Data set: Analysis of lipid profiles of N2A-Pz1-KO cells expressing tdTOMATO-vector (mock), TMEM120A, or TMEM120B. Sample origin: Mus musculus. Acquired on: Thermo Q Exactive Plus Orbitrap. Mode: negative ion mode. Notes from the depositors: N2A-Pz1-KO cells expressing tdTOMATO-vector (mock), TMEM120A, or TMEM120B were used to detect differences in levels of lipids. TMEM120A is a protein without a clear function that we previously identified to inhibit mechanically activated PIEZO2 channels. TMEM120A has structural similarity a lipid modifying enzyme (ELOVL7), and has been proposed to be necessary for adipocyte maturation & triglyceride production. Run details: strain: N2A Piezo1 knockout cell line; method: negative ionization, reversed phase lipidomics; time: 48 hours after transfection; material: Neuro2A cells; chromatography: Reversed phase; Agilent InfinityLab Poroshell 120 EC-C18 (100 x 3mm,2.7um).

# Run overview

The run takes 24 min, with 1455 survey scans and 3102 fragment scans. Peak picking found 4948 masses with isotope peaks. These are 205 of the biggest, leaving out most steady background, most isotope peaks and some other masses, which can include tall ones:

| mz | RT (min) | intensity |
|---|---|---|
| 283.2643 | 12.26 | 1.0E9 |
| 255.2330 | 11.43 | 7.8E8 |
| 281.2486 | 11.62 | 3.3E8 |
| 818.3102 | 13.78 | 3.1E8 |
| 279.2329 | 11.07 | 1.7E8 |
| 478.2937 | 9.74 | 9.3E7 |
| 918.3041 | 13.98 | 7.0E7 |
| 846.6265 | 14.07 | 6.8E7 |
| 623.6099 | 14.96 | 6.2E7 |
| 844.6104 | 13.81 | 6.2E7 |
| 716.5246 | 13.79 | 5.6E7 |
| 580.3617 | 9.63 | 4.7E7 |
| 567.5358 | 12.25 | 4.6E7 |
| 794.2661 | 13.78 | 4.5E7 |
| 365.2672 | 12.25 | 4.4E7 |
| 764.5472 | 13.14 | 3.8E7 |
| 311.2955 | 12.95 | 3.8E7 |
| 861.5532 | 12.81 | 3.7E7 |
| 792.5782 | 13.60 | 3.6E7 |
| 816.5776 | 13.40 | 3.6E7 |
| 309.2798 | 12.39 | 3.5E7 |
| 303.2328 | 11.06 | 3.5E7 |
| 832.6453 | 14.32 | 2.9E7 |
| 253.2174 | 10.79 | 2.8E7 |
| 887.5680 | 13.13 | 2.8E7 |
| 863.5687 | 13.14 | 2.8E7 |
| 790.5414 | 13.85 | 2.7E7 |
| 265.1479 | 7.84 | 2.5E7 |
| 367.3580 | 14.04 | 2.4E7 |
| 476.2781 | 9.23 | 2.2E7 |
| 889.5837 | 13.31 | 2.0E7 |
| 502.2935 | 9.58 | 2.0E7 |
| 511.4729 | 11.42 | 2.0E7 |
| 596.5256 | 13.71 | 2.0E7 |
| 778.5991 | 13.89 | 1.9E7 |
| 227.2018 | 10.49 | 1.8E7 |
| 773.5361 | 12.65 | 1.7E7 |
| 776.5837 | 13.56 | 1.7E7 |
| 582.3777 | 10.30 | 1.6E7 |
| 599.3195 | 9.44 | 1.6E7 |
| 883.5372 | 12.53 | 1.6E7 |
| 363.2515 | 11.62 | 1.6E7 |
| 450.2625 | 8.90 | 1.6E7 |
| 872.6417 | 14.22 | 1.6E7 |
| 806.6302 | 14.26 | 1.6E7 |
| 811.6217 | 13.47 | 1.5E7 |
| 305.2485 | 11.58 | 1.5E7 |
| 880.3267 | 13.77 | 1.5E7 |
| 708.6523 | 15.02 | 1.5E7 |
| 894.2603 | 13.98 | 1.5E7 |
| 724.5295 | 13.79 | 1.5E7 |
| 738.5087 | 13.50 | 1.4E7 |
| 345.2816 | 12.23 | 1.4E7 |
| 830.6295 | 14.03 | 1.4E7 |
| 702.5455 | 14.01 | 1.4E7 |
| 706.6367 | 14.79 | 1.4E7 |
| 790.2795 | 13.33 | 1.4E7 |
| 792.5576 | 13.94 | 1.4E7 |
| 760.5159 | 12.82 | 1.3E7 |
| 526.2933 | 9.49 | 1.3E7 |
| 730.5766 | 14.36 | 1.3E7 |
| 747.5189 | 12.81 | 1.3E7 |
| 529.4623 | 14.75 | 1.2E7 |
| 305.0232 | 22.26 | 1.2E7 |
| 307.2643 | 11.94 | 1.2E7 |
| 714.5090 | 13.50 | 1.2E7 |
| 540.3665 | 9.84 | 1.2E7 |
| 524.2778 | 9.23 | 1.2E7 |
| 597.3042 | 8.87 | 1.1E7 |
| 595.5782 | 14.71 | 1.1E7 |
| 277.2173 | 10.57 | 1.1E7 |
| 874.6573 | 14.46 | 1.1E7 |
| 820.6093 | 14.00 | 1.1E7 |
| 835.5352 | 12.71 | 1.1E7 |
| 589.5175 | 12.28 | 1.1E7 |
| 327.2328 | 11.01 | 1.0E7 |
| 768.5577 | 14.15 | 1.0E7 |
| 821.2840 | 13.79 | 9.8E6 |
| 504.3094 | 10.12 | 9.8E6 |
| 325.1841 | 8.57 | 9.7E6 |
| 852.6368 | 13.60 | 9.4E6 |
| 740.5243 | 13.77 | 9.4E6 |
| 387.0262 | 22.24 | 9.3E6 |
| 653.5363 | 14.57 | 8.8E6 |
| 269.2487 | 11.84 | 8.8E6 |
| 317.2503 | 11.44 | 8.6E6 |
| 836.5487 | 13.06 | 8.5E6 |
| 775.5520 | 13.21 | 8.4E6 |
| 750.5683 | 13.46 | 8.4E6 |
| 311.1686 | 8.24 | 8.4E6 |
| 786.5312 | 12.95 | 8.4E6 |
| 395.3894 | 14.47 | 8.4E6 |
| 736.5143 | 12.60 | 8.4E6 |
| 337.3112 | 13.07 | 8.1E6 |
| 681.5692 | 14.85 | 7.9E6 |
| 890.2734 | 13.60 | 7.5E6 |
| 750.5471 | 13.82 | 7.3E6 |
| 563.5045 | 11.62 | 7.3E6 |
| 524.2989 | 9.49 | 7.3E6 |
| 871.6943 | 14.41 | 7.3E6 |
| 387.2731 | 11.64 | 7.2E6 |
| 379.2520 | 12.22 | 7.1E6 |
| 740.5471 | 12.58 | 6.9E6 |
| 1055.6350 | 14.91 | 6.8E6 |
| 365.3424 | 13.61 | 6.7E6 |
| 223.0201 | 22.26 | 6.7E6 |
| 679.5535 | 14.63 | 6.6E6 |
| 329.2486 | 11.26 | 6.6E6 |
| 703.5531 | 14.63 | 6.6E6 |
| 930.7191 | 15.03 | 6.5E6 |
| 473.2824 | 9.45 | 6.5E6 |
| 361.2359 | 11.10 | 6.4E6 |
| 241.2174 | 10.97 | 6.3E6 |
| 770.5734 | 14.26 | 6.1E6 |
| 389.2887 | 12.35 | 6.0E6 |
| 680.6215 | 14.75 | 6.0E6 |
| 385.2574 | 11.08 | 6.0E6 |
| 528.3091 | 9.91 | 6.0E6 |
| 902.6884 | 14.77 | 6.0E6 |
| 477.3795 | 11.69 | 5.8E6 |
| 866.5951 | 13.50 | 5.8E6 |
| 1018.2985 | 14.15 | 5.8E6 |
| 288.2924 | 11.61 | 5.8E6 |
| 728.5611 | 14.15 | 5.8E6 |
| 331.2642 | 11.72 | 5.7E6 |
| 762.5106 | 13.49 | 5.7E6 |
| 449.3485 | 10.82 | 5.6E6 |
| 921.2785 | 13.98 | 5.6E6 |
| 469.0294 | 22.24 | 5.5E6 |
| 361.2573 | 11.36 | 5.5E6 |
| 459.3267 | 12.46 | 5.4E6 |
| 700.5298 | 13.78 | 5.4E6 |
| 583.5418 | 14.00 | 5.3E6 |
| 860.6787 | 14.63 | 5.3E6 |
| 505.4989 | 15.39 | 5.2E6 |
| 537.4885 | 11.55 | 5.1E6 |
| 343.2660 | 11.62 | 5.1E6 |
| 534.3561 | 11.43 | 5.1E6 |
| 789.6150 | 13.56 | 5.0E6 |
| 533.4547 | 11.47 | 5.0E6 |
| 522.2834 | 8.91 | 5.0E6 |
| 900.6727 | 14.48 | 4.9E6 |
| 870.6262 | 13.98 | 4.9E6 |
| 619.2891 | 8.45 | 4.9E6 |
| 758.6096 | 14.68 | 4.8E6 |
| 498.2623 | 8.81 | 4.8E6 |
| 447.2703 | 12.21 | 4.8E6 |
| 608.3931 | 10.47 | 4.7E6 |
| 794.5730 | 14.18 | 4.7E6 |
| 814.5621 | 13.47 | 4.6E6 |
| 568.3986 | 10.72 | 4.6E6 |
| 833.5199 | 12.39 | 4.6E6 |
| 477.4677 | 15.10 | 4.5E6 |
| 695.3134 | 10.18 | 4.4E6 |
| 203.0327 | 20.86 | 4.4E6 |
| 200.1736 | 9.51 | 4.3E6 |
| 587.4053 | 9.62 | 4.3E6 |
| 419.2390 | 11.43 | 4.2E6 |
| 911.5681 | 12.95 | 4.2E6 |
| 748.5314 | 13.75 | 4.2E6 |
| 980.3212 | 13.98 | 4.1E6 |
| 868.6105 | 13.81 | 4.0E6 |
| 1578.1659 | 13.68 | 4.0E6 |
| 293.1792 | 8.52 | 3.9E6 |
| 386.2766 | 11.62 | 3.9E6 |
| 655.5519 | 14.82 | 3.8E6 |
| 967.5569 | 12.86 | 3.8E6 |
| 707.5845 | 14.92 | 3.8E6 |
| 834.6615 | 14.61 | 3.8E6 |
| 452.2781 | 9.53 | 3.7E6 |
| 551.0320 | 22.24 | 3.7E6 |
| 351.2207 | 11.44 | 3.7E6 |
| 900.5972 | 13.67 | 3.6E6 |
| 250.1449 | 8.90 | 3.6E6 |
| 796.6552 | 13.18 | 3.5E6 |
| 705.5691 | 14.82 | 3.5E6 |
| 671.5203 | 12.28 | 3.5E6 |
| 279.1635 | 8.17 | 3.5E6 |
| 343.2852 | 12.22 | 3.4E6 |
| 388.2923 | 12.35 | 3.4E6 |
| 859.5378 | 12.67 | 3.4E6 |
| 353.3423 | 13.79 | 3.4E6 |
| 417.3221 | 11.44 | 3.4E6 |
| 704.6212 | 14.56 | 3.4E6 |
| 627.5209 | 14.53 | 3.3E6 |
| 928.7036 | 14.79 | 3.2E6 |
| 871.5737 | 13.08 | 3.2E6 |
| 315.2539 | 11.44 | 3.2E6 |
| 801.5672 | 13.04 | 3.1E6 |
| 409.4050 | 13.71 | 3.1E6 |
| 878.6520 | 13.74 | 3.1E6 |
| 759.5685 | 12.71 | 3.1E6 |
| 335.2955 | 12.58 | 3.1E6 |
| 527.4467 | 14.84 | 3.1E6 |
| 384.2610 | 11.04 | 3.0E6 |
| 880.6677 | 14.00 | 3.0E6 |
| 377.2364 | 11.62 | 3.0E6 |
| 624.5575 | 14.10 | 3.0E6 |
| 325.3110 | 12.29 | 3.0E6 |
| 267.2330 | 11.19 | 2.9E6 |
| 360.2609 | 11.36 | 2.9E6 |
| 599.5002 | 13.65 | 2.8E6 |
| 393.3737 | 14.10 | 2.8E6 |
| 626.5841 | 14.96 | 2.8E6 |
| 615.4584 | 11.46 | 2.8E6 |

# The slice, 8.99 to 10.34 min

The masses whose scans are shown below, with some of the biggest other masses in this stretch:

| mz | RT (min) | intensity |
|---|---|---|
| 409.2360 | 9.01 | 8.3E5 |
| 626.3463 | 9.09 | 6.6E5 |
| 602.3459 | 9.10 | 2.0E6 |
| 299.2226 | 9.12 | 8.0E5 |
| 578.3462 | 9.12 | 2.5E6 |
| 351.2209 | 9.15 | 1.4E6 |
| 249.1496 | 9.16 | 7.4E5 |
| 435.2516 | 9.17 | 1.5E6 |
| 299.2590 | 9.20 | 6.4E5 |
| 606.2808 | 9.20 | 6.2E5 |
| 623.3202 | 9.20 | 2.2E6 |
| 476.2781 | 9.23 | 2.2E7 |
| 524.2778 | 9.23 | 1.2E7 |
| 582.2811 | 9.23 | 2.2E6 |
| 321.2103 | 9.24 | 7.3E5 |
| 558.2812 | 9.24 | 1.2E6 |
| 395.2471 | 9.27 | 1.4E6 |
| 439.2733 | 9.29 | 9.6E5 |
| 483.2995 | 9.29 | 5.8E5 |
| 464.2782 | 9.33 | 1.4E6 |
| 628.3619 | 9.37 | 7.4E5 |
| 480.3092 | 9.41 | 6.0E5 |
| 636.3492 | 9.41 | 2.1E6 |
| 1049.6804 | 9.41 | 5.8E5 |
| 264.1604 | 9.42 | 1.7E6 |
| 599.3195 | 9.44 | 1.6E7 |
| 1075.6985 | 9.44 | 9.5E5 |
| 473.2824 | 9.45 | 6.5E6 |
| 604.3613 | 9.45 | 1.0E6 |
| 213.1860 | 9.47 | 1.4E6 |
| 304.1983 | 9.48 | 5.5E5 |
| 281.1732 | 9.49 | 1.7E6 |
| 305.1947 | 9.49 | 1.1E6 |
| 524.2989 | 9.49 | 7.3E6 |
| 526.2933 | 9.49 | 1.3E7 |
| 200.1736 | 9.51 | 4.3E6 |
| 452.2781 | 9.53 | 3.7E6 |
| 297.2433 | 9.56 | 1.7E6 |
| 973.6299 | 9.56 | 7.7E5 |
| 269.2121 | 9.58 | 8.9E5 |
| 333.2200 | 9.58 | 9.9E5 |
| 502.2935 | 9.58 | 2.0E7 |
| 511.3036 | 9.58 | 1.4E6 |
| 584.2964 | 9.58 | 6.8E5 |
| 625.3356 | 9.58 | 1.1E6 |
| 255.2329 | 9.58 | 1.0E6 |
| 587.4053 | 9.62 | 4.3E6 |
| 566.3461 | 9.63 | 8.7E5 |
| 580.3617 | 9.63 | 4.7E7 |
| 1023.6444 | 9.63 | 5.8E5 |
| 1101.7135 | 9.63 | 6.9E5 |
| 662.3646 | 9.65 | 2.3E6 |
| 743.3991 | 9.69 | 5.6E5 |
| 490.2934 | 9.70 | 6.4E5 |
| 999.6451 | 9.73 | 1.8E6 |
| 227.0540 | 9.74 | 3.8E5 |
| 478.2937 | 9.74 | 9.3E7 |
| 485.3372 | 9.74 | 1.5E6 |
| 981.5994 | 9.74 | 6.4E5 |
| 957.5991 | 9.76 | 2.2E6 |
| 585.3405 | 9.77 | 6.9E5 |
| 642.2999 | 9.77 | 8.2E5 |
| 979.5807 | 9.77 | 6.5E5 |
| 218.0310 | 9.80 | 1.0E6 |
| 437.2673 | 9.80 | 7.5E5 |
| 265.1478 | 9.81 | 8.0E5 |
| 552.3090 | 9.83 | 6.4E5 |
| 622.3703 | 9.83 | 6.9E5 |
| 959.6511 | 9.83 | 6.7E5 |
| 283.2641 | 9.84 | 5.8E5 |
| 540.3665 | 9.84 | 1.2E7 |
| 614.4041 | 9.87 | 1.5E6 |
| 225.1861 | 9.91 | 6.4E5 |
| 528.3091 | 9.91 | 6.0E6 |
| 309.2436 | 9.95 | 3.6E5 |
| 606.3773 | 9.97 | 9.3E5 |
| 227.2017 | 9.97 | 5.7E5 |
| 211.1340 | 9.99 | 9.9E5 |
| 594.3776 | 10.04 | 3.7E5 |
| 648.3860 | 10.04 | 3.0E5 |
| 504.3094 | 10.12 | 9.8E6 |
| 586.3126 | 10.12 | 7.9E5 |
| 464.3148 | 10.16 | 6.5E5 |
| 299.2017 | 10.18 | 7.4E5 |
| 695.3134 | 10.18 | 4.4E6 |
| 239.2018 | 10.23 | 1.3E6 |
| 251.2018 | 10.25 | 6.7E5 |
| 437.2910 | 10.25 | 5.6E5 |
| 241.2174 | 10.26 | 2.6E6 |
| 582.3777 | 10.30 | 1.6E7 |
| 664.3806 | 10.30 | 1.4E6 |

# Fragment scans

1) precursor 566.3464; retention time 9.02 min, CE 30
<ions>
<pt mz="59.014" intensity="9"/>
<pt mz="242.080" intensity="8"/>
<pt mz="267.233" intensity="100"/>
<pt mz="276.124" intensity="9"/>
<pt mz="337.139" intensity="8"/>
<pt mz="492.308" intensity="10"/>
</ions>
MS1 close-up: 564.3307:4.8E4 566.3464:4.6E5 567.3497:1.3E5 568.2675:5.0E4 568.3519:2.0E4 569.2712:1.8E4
Probably LPC 17:1, C25H50NO7P, as [M+CH3COO]-. (p = 0.83).
Peaks:
- 59.014 = C2H3O2-
- 242.080 = C7H17NO6P-
- 267.233 = C17H31O2-
- 276.124 = C15H18NO4-
- 492.308 = C24H47NO7P-

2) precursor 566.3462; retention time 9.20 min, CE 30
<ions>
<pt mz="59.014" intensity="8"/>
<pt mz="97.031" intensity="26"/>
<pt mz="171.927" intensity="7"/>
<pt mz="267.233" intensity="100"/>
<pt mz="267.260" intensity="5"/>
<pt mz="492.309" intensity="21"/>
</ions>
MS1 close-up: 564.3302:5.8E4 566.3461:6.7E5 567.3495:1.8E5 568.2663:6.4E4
Probably LPC 17:1, C25H50NO7P, as [M+CH3COO]-. (p = 0.84).
Peaks:
- 59.014 = C2H3O2-
- 267.233 = C17H31O2-
- 492.309 = C24H47NO7P-

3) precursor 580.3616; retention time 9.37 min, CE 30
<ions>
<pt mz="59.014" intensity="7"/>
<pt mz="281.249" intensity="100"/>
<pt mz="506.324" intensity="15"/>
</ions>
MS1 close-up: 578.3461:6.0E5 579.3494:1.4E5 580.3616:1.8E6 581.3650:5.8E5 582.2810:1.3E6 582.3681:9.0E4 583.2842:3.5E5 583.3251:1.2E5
A weak lead: LPC 18:1, C26H52NO7P, [M+CH3COO]-. (p = 0.51).
Peaks:
- 59.014 = C2H3O2-
- 281.249 = C18H33O2-
- 506.324 = C25H49NO7P-

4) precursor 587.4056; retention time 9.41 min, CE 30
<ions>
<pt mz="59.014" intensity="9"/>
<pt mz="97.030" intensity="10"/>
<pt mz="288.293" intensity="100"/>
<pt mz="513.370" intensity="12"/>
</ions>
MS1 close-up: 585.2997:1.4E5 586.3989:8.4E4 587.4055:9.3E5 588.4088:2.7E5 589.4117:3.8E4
Low-mass fragments fit 59.014 C2H3O2-. Tentative formulas, best first: C34H55N2O6-, score 0.14.

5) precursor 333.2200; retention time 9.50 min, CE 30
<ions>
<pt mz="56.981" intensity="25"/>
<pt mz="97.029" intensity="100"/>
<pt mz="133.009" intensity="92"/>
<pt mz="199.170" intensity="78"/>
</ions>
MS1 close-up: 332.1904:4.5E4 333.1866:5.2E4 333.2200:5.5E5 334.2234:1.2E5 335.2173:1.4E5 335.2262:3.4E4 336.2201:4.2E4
Composition C18H34ClO3-; not identified further. Another ion of the same compound would help confirm this. (p = 0.95).
Peaks:
- 97.029 = C5H5O2-
- 199.170 = C12H23O2-

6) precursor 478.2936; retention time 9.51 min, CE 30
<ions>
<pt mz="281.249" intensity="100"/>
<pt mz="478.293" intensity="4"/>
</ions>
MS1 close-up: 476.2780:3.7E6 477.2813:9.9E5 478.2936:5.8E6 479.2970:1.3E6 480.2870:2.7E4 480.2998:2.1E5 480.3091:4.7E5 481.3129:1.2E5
A weak lead: LPE 18:1, C23H46NO7P, [M-H]-. (p = 0.56).
Peaks:
- 281.249 = C18H33O2-
- 478.293 = precursor

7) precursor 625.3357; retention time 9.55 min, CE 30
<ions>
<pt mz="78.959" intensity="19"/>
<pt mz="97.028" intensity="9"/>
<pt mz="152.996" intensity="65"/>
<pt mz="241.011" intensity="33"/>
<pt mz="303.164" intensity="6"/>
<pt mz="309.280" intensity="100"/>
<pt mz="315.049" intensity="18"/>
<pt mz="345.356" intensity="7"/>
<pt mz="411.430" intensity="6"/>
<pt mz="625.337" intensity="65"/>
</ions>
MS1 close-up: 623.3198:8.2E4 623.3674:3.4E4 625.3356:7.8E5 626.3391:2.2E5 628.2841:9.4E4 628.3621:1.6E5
Fragments are those of a lysophosphatidylinositol. Mass fits LPI 20:1, C29H55O12P, as [M-H]-.
Peaks:
- 78.959 = O3P-
- 97.028 = C5H5O2-
- 152.996 = C3H6O5P-
- 241.011 = C6H10O8P-
- 309.280 = C20H37O2-
- 625.337 = precursor

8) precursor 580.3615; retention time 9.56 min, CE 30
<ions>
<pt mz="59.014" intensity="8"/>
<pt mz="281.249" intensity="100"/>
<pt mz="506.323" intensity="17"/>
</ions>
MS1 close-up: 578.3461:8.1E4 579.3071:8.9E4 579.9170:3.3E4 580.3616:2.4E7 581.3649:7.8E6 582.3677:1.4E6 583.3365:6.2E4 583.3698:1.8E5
A weak lead: LPC 18:1, C26H52NO7P, [M+CH3COO]-. (p = 0.51).
Peaks:
- 59.014 = C2H3O2-
- 281.249 = C18H33O2-
- 506.323 = C25H49NO7P-

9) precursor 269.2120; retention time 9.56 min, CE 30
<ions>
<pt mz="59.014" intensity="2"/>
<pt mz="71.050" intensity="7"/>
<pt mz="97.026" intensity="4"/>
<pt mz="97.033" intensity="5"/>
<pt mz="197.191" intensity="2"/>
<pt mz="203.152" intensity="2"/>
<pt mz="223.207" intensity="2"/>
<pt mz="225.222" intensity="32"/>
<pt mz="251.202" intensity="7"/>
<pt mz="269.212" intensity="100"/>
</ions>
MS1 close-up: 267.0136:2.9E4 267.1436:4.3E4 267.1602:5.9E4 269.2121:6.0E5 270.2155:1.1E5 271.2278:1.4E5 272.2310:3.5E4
Composition C16H29O3-; not identified further. (p = 1.00). Likely class: Fatty Acyls.
Peaks:
- 59.014 = C2H3O2-
- 71.050 = C4H7O-
- 197.191 = C13H25O-
- 223.207 = C15H27O-
- 225.222 = C15H29O-
- 251.202 = C16H27O2-
- 269.212 = precursor

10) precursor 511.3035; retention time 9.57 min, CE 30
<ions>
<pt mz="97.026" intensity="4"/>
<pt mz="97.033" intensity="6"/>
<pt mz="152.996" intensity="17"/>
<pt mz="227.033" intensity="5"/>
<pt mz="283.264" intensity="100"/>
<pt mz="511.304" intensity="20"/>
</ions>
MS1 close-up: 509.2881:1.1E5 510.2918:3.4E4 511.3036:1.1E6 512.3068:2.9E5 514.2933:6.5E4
LPG 18:0, C24H49O9P, [M-H]-; lysophosphatidylglycerol by its class-specific fragments.
Peaks:
- 152.996 = C3H6O5P-
- 227.033 = C6H12O7P-
- 283.264 = C18H35O2-
- 511.304 = precursor

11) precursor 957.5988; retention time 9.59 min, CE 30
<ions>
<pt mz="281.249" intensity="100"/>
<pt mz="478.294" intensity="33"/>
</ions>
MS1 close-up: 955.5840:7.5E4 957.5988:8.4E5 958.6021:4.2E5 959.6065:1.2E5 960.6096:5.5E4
Elutes with scan 6, and together they fit one molecule, C23H46NO7P, as [M-H]- there and [2M-H]- here. So this ion is probably C46H91N2O14P2-.
Peaks:
- 281.249 = C18H33O2-

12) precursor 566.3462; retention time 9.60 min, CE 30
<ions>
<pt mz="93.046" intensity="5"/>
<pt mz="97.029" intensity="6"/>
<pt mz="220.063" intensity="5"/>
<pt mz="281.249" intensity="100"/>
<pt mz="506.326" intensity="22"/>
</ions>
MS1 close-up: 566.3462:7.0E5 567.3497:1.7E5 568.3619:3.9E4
This mass peaks at the same time as that of scan 3, and together they fit one molecule, C26H52NO7P, as [M+CH3COO]- there and [M+HCOO]- here. Fragments are those of a lysophosphatidylcholine. Mass fits LPC 18:1, C26H52NO7P, as [M+HCOO]-.
Peaks:
- 97.029 = C5H5O2-
- 281.249 = C18H33O2-
- 506.326 = C25H49NO7P-

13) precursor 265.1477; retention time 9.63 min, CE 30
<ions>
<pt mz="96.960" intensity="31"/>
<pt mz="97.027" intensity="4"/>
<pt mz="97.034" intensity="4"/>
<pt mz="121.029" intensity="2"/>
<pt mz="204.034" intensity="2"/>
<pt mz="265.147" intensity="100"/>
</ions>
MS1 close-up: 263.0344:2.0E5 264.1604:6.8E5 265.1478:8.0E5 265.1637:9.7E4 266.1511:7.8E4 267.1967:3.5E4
Tentative composition C12H25O4S-. The call may need more than this one scan. (p = 0.77).
Chance of each structure for C12H26O4S [M-H]-:
- 53% Dodecyl sulfate, CCCCCCCCCCCCOS(=O)(=O)O
- 47% none of these
Peaks:
- 96.960 = HO4S-
- 265.147 = precursor

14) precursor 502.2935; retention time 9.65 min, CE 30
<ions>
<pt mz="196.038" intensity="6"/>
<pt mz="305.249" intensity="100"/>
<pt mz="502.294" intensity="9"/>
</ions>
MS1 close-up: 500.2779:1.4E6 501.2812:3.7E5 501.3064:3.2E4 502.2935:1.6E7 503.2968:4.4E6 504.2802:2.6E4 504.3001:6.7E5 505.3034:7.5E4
Lipid: LPE 20:3 (C25H46NO7P, [M-H]-).
Peaks:
- 196.038 = C5H11NO5P-
- 305.249 = C20H33O2-
- 502.294 = precursor

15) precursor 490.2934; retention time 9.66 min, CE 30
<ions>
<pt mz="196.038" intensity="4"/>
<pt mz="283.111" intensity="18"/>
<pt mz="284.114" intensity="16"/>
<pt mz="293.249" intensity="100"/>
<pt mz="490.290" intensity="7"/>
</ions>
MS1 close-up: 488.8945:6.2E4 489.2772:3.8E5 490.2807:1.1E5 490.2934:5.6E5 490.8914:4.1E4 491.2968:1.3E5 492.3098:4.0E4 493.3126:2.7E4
[M-H]- of LPE 19:2, C24H46NO7P (rule-based lipid annotation). Double-bond position and branching are not determined.
Peaks:
- 196.038 = C5H11NO5P-
- 293.249 = C19H33O2-
- 490.290 = precursor

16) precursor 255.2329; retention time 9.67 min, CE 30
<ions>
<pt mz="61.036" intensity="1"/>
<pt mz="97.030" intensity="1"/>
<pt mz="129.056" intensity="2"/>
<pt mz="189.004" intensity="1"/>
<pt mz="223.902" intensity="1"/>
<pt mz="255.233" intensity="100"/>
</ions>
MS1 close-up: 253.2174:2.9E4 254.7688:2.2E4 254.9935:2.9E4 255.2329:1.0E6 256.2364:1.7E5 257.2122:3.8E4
Tentative composition C16H31O2-. Possibly formed in the source.

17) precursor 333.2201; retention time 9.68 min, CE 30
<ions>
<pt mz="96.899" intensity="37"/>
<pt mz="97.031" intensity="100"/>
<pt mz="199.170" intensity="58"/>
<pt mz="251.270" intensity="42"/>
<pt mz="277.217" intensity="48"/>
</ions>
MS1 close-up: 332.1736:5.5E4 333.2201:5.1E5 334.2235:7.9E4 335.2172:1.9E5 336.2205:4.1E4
Composition C18H34ClO3-; not identified further. Another ion of the same compound would help confirm this.

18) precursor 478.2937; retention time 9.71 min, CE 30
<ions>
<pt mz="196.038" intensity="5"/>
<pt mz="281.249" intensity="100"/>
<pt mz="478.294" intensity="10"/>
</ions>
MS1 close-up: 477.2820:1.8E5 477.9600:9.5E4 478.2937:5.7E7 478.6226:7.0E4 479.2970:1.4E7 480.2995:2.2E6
LPE 18:1, C23H46NO7P, [M-H]-; lysophosphatidylethanolamine by its class-specific fragments.
Peaks:
- 196.038 = C5H11NO5P-
- 281.249 = C18H33O2-
- 478.294 = precursor

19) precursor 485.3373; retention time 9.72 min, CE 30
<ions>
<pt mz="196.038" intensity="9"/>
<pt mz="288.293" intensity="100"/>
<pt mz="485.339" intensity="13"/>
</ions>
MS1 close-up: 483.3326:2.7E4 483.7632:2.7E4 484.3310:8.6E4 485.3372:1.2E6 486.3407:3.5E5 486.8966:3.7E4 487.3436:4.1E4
Tentative formulas, best first: C22H50N2O7P-, score 0.38.

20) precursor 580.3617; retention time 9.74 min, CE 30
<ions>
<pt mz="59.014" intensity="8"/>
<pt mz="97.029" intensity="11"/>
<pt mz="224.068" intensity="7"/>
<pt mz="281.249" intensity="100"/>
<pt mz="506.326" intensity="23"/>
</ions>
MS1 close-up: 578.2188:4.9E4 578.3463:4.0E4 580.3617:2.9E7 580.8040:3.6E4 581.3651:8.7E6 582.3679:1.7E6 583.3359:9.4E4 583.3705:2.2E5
Elutes with scan 12, and the two masses fit one molecule, C26H52NO7P, as [M+HCOO]- there and [M+CH3COO]- here. A weak lead: LPC 18:1, C26H52NO7P, [M+CH3COO]-. (p = 0.57).
Peaks:
- 59.014 = C2H3O2-
- 97.029 = C5H5O2-
- 224.068 = C7H15NO5P-
- 281.249 = C18H33O2-
- 506.326 = C25H49NO7P-

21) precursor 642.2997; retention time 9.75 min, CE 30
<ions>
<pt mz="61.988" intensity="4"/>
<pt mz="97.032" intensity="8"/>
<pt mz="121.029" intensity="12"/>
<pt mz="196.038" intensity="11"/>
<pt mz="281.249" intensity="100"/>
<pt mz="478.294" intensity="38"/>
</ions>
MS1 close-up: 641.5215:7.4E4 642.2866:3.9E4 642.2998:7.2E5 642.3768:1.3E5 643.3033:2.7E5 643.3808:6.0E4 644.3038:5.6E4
A weak lead: LPE 22:4, C27H48NO7P, [M+CF3COO]-. Another ion of the same compound would help confirm this. (p = 0.70).
Peaks:
- 121.029 = C7H5O2-
- 281.249 = C18H33O2-

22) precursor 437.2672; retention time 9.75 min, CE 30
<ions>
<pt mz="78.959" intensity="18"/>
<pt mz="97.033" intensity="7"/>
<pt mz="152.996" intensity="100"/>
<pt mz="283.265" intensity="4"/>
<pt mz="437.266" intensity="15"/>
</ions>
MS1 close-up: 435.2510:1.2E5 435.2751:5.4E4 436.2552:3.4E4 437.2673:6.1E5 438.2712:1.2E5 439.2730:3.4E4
A weak lead: LPA 18:0, C21H43O7P, [M-H]-. (p = 0.65).
Peaks:
- 78.959 = O3P-
- 152.996 = C3H6O5P-
- 283.265 = C18H35O2-
- 437.266 = precursor

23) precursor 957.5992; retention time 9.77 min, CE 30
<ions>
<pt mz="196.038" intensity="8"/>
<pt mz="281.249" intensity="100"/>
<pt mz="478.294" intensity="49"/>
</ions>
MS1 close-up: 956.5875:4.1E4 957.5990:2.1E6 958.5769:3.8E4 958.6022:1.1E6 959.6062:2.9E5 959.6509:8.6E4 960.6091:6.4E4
Comes out with scan 18, and together they fit one molecule, C23H46NO7P, as [M-H]- there and [2M-H]- here. That would make the ion C46H91N2O14P2-.
Peaks:
- 196.038 = C5H11NO5P-
- 281.249 = C18H33O2-

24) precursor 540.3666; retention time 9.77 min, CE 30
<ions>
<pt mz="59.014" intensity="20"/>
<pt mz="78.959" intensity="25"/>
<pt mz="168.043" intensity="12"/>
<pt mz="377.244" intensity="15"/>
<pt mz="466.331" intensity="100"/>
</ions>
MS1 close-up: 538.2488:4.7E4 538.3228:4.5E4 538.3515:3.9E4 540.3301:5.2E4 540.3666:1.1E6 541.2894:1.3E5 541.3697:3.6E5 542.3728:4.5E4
A weak lead: PC O-16:0, C24H52NO6P, [M+CH3COO]-. (p = 0.61).
Peaks:
- 59.014 = C2H3O2-
- 78.959 = O3P-
- 168.043 = C4H11NO4P-
- 377.244 = C19H38O5P-
- 466.331 = C23H49NO6P-

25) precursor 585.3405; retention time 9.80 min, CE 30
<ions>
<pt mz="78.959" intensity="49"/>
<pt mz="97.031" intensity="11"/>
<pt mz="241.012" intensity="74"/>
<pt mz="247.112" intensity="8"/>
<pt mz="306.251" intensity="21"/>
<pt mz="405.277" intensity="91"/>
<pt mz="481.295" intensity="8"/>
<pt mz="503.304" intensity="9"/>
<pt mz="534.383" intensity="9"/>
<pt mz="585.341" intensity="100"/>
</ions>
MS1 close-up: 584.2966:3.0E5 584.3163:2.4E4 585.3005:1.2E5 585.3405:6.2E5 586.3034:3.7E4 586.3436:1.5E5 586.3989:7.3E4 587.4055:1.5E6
Ion C27H54O11P-, likely [M-H]- of C27H55O11P; structure open. (p = 0.94). Likely class: Glycerophospholipids.
Peaks:
- 78.959 = O3P-
- 241.012 = C6H10O8P-
- 405.277 = C21H42O5P-
- 481.295 = C23H46O8P-
- 585.341 = precursor

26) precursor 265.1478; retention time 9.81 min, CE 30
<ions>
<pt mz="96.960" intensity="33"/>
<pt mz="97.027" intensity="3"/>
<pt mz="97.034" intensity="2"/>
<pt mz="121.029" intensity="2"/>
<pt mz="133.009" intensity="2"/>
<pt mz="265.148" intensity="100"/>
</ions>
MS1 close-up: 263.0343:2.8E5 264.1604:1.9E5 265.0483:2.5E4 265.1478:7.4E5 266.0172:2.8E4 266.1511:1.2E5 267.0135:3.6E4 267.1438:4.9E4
Likely Dodecyl sulfate, CCCCCCCCCCCCOS(=O)(=O)O or a close isomer (C12H26O4S, [M-H]-). (p = 0.74). Likely class: Organic sulfuric acids and derivatives.
Peaks:
- 96.960 = HO4S-
- 265.148 = precursor

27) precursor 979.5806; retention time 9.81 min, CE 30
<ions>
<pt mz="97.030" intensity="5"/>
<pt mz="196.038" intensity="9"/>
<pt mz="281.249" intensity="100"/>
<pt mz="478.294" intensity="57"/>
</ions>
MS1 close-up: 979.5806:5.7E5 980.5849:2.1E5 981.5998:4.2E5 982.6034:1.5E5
Comes out with scan 18, and the two masses fit one molecule, C23H46NO7P, as [M-H]- there and [2M+Na-2H]- here. The ion is then C46H90N2NaO14P2-.
Peaks:
- 97.030 = C5H5O2-
- 281.249 = C18H33O2-

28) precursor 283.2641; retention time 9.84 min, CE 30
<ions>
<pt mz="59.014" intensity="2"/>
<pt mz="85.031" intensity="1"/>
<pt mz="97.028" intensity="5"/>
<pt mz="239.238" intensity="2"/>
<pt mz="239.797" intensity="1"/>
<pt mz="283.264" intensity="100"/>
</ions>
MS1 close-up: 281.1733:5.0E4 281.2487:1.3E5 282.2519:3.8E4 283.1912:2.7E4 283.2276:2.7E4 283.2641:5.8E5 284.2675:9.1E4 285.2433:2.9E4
Ion C18H35O2-, likely [M-H]- of C18H36O2; structure open.

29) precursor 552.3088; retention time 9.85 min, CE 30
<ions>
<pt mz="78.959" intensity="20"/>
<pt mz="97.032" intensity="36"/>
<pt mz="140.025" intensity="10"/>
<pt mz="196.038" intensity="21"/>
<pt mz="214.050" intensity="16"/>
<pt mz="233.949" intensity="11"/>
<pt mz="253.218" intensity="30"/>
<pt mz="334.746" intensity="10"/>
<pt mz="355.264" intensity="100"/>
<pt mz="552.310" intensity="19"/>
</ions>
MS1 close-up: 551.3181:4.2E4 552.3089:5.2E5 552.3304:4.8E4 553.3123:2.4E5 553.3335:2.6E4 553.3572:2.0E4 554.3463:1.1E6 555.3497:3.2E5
[M-H]- of LPE 24:6, C29H48NO7P (rule-based lipid annotation).
Peaks:
- 78.959 = O3P-
- 196.038 = C5H11NO5P-
- 253.218 = C16H29O2-
- 552.310 = precursor

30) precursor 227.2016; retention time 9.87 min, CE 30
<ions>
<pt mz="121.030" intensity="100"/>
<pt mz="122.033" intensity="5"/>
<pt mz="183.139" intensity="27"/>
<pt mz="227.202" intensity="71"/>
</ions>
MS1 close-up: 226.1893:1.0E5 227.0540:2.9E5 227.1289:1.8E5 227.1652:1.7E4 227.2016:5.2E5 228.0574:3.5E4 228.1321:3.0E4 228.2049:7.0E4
Ion C14H27O2-, likely [M-H]- of C14H28O2; structure open.

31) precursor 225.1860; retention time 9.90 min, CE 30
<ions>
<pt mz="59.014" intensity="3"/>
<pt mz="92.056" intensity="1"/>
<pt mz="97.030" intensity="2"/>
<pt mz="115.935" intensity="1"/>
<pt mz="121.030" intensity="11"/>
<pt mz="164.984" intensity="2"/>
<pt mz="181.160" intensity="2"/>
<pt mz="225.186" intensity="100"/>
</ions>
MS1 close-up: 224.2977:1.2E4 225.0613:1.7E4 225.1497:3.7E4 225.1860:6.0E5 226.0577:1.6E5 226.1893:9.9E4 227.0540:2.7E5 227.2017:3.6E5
Ion C14H25O2-, likely [M-H]- of C14H26O2; structure open.

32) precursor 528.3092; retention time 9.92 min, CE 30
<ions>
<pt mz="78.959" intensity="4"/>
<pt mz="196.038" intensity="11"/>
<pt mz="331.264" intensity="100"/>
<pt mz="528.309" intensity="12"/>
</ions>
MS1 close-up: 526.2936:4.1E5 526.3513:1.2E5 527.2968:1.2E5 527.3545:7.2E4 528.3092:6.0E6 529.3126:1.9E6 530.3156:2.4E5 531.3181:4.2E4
Fragments are those of a lysophosphatidylethanolamine. Mass fits LPE 22:4, C27H48NO7P, as [M-H]-.
Peaks:
- 78.959 = O3P-
- 196.038 = C5H11NO5P-
- 331.264 = C22H35O2-
- 528.309 = precursor

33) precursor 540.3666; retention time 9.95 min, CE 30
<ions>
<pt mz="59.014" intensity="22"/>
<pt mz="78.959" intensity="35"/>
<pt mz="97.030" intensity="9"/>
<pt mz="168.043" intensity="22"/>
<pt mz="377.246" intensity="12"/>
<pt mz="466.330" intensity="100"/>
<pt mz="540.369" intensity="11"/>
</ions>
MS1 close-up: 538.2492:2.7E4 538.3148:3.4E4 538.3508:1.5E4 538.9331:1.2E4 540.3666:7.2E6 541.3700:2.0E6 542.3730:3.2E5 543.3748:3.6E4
A weak lead: PC O-16:0, C24H52NO6P, [M+CH3COO]-. (p = 0.61).
Peaks:
- 59.014 = C2H3O2-
- 78.959 = O3P-
- 97.030 = C5H5O2-
- 168.043 = C4H11NO4P-
- 377.246 = C19H38O5P-
- 466.330 = C23H49NO6P-
- 540.369 = precursor

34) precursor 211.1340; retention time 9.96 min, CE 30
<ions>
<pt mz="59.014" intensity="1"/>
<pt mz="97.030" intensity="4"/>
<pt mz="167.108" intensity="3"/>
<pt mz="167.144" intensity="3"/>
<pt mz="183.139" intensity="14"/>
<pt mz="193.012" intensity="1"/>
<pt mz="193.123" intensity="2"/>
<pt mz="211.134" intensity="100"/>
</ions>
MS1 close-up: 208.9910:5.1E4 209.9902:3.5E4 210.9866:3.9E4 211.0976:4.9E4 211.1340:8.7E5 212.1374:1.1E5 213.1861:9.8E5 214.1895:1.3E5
Composition C12H19O3-; not identified further. (p = 1.00).
Peaks:
- 59.014 = C2H3O2-
- 97.030 = C5H5O2-
- 167.108 = C10H15O2-
- 167.144 = C11H19O-
- 183.139 = C11H19O2-
- 193.123 = C12H17O2-
- 211.134 = precursor

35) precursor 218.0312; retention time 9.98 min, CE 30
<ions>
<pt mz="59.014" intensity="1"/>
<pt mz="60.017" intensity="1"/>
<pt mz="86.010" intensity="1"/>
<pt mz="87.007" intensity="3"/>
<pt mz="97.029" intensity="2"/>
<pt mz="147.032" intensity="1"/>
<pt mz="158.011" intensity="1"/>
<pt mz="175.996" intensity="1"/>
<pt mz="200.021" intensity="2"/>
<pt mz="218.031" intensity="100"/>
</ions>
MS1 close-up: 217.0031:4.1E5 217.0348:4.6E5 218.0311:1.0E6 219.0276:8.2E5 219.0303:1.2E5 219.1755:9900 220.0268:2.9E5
Neutral losses: H2O to 200.021. Low-mass fragments fit 59.014 C2H3O2-.

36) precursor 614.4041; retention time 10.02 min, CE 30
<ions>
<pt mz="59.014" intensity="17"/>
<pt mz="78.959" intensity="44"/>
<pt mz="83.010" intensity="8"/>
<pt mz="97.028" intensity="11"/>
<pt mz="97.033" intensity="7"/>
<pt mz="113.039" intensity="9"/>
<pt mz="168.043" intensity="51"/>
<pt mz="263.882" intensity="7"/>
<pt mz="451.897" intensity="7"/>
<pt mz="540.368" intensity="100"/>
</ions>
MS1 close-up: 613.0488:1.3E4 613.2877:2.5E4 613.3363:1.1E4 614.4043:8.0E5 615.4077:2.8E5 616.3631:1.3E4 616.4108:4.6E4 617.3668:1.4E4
Low-mass fragments fit 113.039 C9H5-, 59.014 C2H3O2-.

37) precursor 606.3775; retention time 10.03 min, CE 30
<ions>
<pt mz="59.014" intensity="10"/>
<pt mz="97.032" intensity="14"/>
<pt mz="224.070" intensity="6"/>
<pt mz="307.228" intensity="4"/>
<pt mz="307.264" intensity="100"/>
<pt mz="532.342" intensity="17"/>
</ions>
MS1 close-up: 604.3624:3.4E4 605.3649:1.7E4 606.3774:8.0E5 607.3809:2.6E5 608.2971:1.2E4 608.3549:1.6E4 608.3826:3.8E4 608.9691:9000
A weak lead: LPC 20:2, C28H54NO7P, [M+CH3COO]-. (p = 0.51).
Peaks:
- 59.014 = C2H3O2-
- 224.070 = C7H15NO5P-
- 307.228 = C19H31O3-
- 307.264 = C20H35O2-
- 532.342 = C27H51NO7P-

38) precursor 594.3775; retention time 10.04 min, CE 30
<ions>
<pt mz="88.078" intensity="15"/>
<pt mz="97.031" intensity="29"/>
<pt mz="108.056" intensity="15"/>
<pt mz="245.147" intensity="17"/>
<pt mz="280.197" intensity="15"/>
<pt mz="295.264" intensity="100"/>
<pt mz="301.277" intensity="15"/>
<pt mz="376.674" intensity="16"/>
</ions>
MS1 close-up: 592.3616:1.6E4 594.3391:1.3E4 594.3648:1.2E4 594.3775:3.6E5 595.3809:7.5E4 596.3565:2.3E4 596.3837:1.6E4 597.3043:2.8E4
A weak lead: LPC 19:1, C27H54NO7P, [M+CH3COO]-. A better scan would help confirm this. (p = 0.54).
Peaks:
- 295.264 = C19H35O2-
- 301.277 = C18H37O3-

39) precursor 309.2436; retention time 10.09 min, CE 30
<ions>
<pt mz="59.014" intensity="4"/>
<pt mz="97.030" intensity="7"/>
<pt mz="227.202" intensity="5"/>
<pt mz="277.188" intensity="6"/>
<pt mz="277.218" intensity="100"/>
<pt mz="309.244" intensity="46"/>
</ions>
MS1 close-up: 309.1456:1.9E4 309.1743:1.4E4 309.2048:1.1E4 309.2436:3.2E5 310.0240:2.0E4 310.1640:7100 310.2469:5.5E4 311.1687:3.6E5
Composition C19H33O3-; not identified further. (p = 0.93).
Chance of each structure for C19H34O3 [M-H]-:
- 9% 2-methoxyoctadeca-9,12-dienoic acid, CCCCCC=CCC=CCCCCCCC(OC)C(=O)O
- 4% 13-methoxyoctadeca-9,11-dienoic acid, CCCCCC(C=CC=CCCCCCCCC(=O)O)OC
- 87% none of these
Peaks:
- 59.014 = C2H3O2-
- 97.030 = C5H5O2-
- 227.202 = C14H27O2-
- 277.218 = C18H29O2-
- 309.244 = precursor

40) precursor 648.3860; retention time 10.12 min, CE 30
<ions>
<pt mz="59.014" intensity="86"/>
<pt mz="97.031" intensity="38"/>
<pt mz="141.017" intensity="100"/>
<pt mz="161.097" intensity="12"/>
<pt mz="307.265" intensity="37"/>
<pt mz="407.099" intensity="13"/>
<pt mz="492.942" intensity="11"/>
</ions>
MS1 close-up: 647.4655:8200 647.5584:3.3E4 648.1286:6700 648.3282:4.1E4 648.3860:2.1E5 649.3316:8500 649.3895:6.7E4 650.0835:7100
Low-mass fragments fit 97.031 C5H5O2-, 59.014 C2H3O2-.

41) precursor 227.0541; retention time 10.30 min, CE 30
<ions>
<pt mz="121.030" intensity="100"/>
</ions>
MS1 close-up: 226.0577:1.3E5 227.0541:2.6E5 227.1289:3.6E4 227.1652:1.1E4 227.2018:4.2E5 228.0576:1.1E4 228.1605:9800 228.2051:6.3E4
Tentative formulas, best first: C8H10F3O4-, score 0.11. The spectrum may be mixed.

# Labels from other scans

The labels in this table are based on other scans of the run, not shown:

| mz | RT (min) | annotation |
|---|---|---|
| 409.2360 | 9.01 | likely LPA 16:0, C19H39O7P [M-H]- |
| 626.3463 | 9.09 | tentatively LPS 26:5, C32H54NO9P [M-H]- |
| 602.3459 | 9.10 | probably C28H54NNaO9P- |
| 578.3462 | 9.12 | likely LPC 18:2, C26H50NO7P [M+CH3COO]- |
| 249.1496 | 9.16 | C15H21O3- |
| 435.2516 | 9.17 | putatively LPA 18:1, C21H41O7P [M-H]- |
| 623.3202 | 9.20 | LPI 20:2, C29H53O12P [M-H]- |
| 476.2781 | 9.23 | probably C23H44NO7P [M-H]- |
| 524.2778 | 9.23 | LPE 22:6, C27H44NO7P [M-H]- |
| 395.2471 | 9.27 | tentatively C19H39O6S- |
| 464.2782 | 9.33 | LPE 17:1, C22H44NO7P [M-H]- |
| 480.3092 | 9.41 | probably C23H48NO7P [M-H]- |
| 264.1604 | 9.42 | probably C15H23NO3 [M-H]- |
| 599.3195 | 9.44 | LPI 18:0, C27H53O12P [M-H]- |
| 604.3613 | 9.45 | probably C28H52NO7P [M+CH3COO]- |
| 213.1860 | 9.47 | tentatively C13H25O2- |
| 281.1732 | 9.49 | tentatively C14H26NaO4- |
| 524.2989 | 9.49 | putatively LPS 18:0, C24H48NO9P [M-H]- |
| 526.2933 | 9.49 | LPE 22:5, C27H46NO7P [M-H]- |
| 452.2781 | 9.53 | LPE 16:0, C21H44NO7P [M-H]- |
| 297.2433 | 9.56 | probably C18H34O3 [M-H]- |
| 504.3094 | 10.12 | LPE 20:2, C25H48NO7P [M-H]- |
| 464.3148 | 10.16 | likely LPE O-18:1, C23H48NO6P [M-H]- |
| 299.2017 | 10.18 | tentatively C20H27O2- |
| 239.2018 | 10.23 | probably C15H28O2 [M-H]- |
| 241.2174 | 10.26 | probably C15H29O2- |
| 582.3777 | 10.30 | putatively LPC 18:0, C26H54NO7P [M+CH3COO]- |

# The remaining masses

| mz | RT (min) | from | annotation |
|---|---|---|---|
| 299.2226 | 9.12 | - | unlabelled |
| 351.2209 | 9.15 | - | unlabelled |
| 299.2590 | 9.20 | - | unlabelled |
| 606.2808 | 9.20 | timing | probably [M-H+CH3COONa]- of the molecule that gives 524.2778 (LPE 22:6) |
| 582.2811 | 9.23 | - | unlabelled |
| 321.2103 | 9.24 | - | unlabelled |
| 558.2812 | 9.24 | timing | probably [M-H+CH3COONa]- of the molecule that gives 476.2781 (C23H44NO7P) |
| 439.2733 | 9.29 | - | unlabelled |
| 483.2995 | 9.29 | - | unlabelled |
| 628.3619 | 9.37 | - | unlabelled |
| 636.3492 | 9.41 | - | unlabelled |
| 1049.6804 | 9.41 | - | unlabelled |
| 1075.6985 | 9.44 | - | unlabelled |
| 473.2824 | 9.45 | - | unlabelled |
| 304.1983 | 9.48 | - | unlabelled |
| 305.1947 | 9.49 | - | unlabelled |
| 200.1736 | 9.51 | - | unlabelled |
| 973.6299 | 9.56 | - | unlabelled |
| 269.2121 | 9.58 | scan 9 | C16H29O3- |
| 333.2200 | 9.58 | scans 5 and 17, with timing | probably [M+Cl]- of the molecule that gives 297.2433 (C18H34O3) |
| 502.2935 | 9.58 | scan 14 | LPE 20:3, C25H46NO7P [M-H]- |
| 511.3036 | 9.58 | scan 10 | LPG 18:0, C24H49O9P [M-H]- |
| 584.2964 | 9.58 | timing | probably [M-H+CH3COONa]- of the molecule that gives 502.2935 (LPE 20:3) |
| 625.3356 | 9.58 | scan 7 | LPI 20:1, C29H55O12P [M-H]- |
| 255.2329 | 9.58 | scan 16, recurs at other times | tentatively C16H31O2- (perhaps background, or a peak's tail) |
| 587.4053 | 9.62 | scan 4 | unlabelled |
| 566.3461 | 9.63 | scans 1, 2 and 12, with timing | likely LPC 17:1, C25H50NO7P [M+CH3COO]-, often an added standard, though it may just be [M+HCOO]- of the molecule that gives 580.3617 (tentatively LPC 18:1) |
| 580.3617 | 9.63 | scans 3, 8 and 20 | tentatively LPC 18:1, C26H52NO7P [M+CH3COO]- |
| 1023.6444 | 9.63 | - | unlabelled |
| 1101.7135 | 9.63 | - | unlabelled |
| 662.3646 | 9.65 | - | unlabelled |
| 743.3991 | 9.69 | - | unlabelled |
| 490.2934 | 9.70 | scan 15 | LPE 19:2, C24H46NO7P [M-H]- |
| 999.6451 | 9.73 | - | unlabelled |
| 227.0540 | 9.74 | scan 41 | unlabelled |
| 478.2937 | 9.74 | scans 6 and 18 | LPE 18:1, C23H46NO7P [M-H]- |
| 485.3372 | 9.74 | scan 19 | unlabelled |
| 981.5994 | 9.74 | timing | probably [2M-H]- of the molecule that gives 490.2934 (LPE 19:2) |
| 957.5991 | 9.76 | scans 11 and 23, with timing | probably [2M-H]- of the molecule that gives 478.2937 (LPE 18:1) |
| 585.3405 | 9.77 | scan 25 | probably C27H55O11P [M-H]- |
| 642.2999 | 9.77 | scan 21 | tentatively LPE 22:4, C27H48NO7P [M+CF3COO]- |
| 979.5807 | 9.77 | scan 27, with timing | probably [2M+Na-2H]- of the molecule that gives 478.2937 (LPE 18:1) |
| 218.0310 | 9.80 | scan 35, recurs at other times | unlabelled (perhaps background, or a peak's tail) |
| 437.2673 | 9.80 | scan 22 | tentatively LPA 18:0, C21H43O7P [M-H]- |
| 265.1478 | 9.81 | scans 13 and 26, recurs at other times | likely Dodecyl sulfate or an isomer, C12H26O4S [M-H]-, usually a lab contaminant (perhaps background, or a peak's tail) |
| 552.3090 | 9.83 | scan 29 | LPE 24:6, C29H48NO7P [M-H]- |
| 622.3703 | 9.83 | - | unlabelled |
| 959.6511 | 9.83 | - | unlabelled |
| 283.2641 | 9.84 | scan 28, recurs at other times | probably C18H36O2 [M-H]- (perhaps background, or a peak's tail) |
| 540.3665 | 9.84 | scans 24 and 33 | tentatively PC O-16:0, C24H52NO6P [M+CH3COO]- |
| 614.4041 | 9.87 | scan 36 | unlabelled |
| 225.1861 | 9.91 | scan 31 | probably C14H26O2 [M-H]- |
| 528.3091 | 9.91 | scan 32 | LPE 22:4, C27H48NO7P [M-H]- |
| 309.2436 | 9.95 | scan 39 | C19H33O3- |
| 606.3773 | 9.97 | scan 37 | tentatively LPC 20:2, C28H54NO7P [M+CH3COO]- |
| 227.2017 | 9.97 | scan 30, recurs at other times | probably C14H28O2 [M-H]- (perhaps background, or a peak's tail) |
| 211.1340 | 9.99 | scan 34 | C12H19O3- |
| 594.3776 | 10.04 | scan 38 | tentatively LPC 19:1, C27H54NO7P [M+CH3COO]- |
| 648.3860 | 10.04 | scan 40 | unlabelled |
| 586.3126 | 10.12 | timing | probably [M-H+CH3COONa]- of the molecule that gives 504.3094 (LPE 20:2) |
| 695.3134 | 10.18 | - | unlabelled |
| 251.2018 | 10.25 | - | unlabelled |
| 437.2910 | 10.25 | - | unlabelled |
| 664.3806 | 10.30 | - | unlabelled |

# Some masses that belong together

- At 9.23 min, 2 masses probably come from one molecule, LPE 22:6 (C27H44NO7P): 524.2778 [M-H]- and 606.2808 [M-H+CH3COONa]-.
- At 9.23 min, 2 masses probably come from one molecule, C23H44NO7P: 476.2781 [M-H]- and 558.2812 [M-H+CH3COONa]-.
- At 9.56 min, 2 masses probably come from one molecule, C18H34O3: 297.2433 [M-H]- and 333.2200 [M+Cl]-.
- At 9.58 min, 2 masses probably come from one molecule, LPE 20:3 (C25H46NO7P): 502.2935 [M-H]- and 584.2964 [M-H+CH3COONa]-.
- At 9.70 min, 2 masses probably come from one molecule, LPE 19:2 (C24H46NO7P): 490.2934 [M-H]- and 981.5994 [2M-H]-.
- At 9.74 min, 3 masses probably come from one molecule, LPE 18:1 (C23H46NO7P): 478.2937 [M-H]-, 957.5991 [2M-H]- and 979.5807 [2M+Na-2H]-.
- At 10.12 min, 2 masses probably come from one molecule, LPE 20:2 (C25H48NO7P): 504.3094 [M-H]- and 586.3126 [M-H+CH3COONa]-.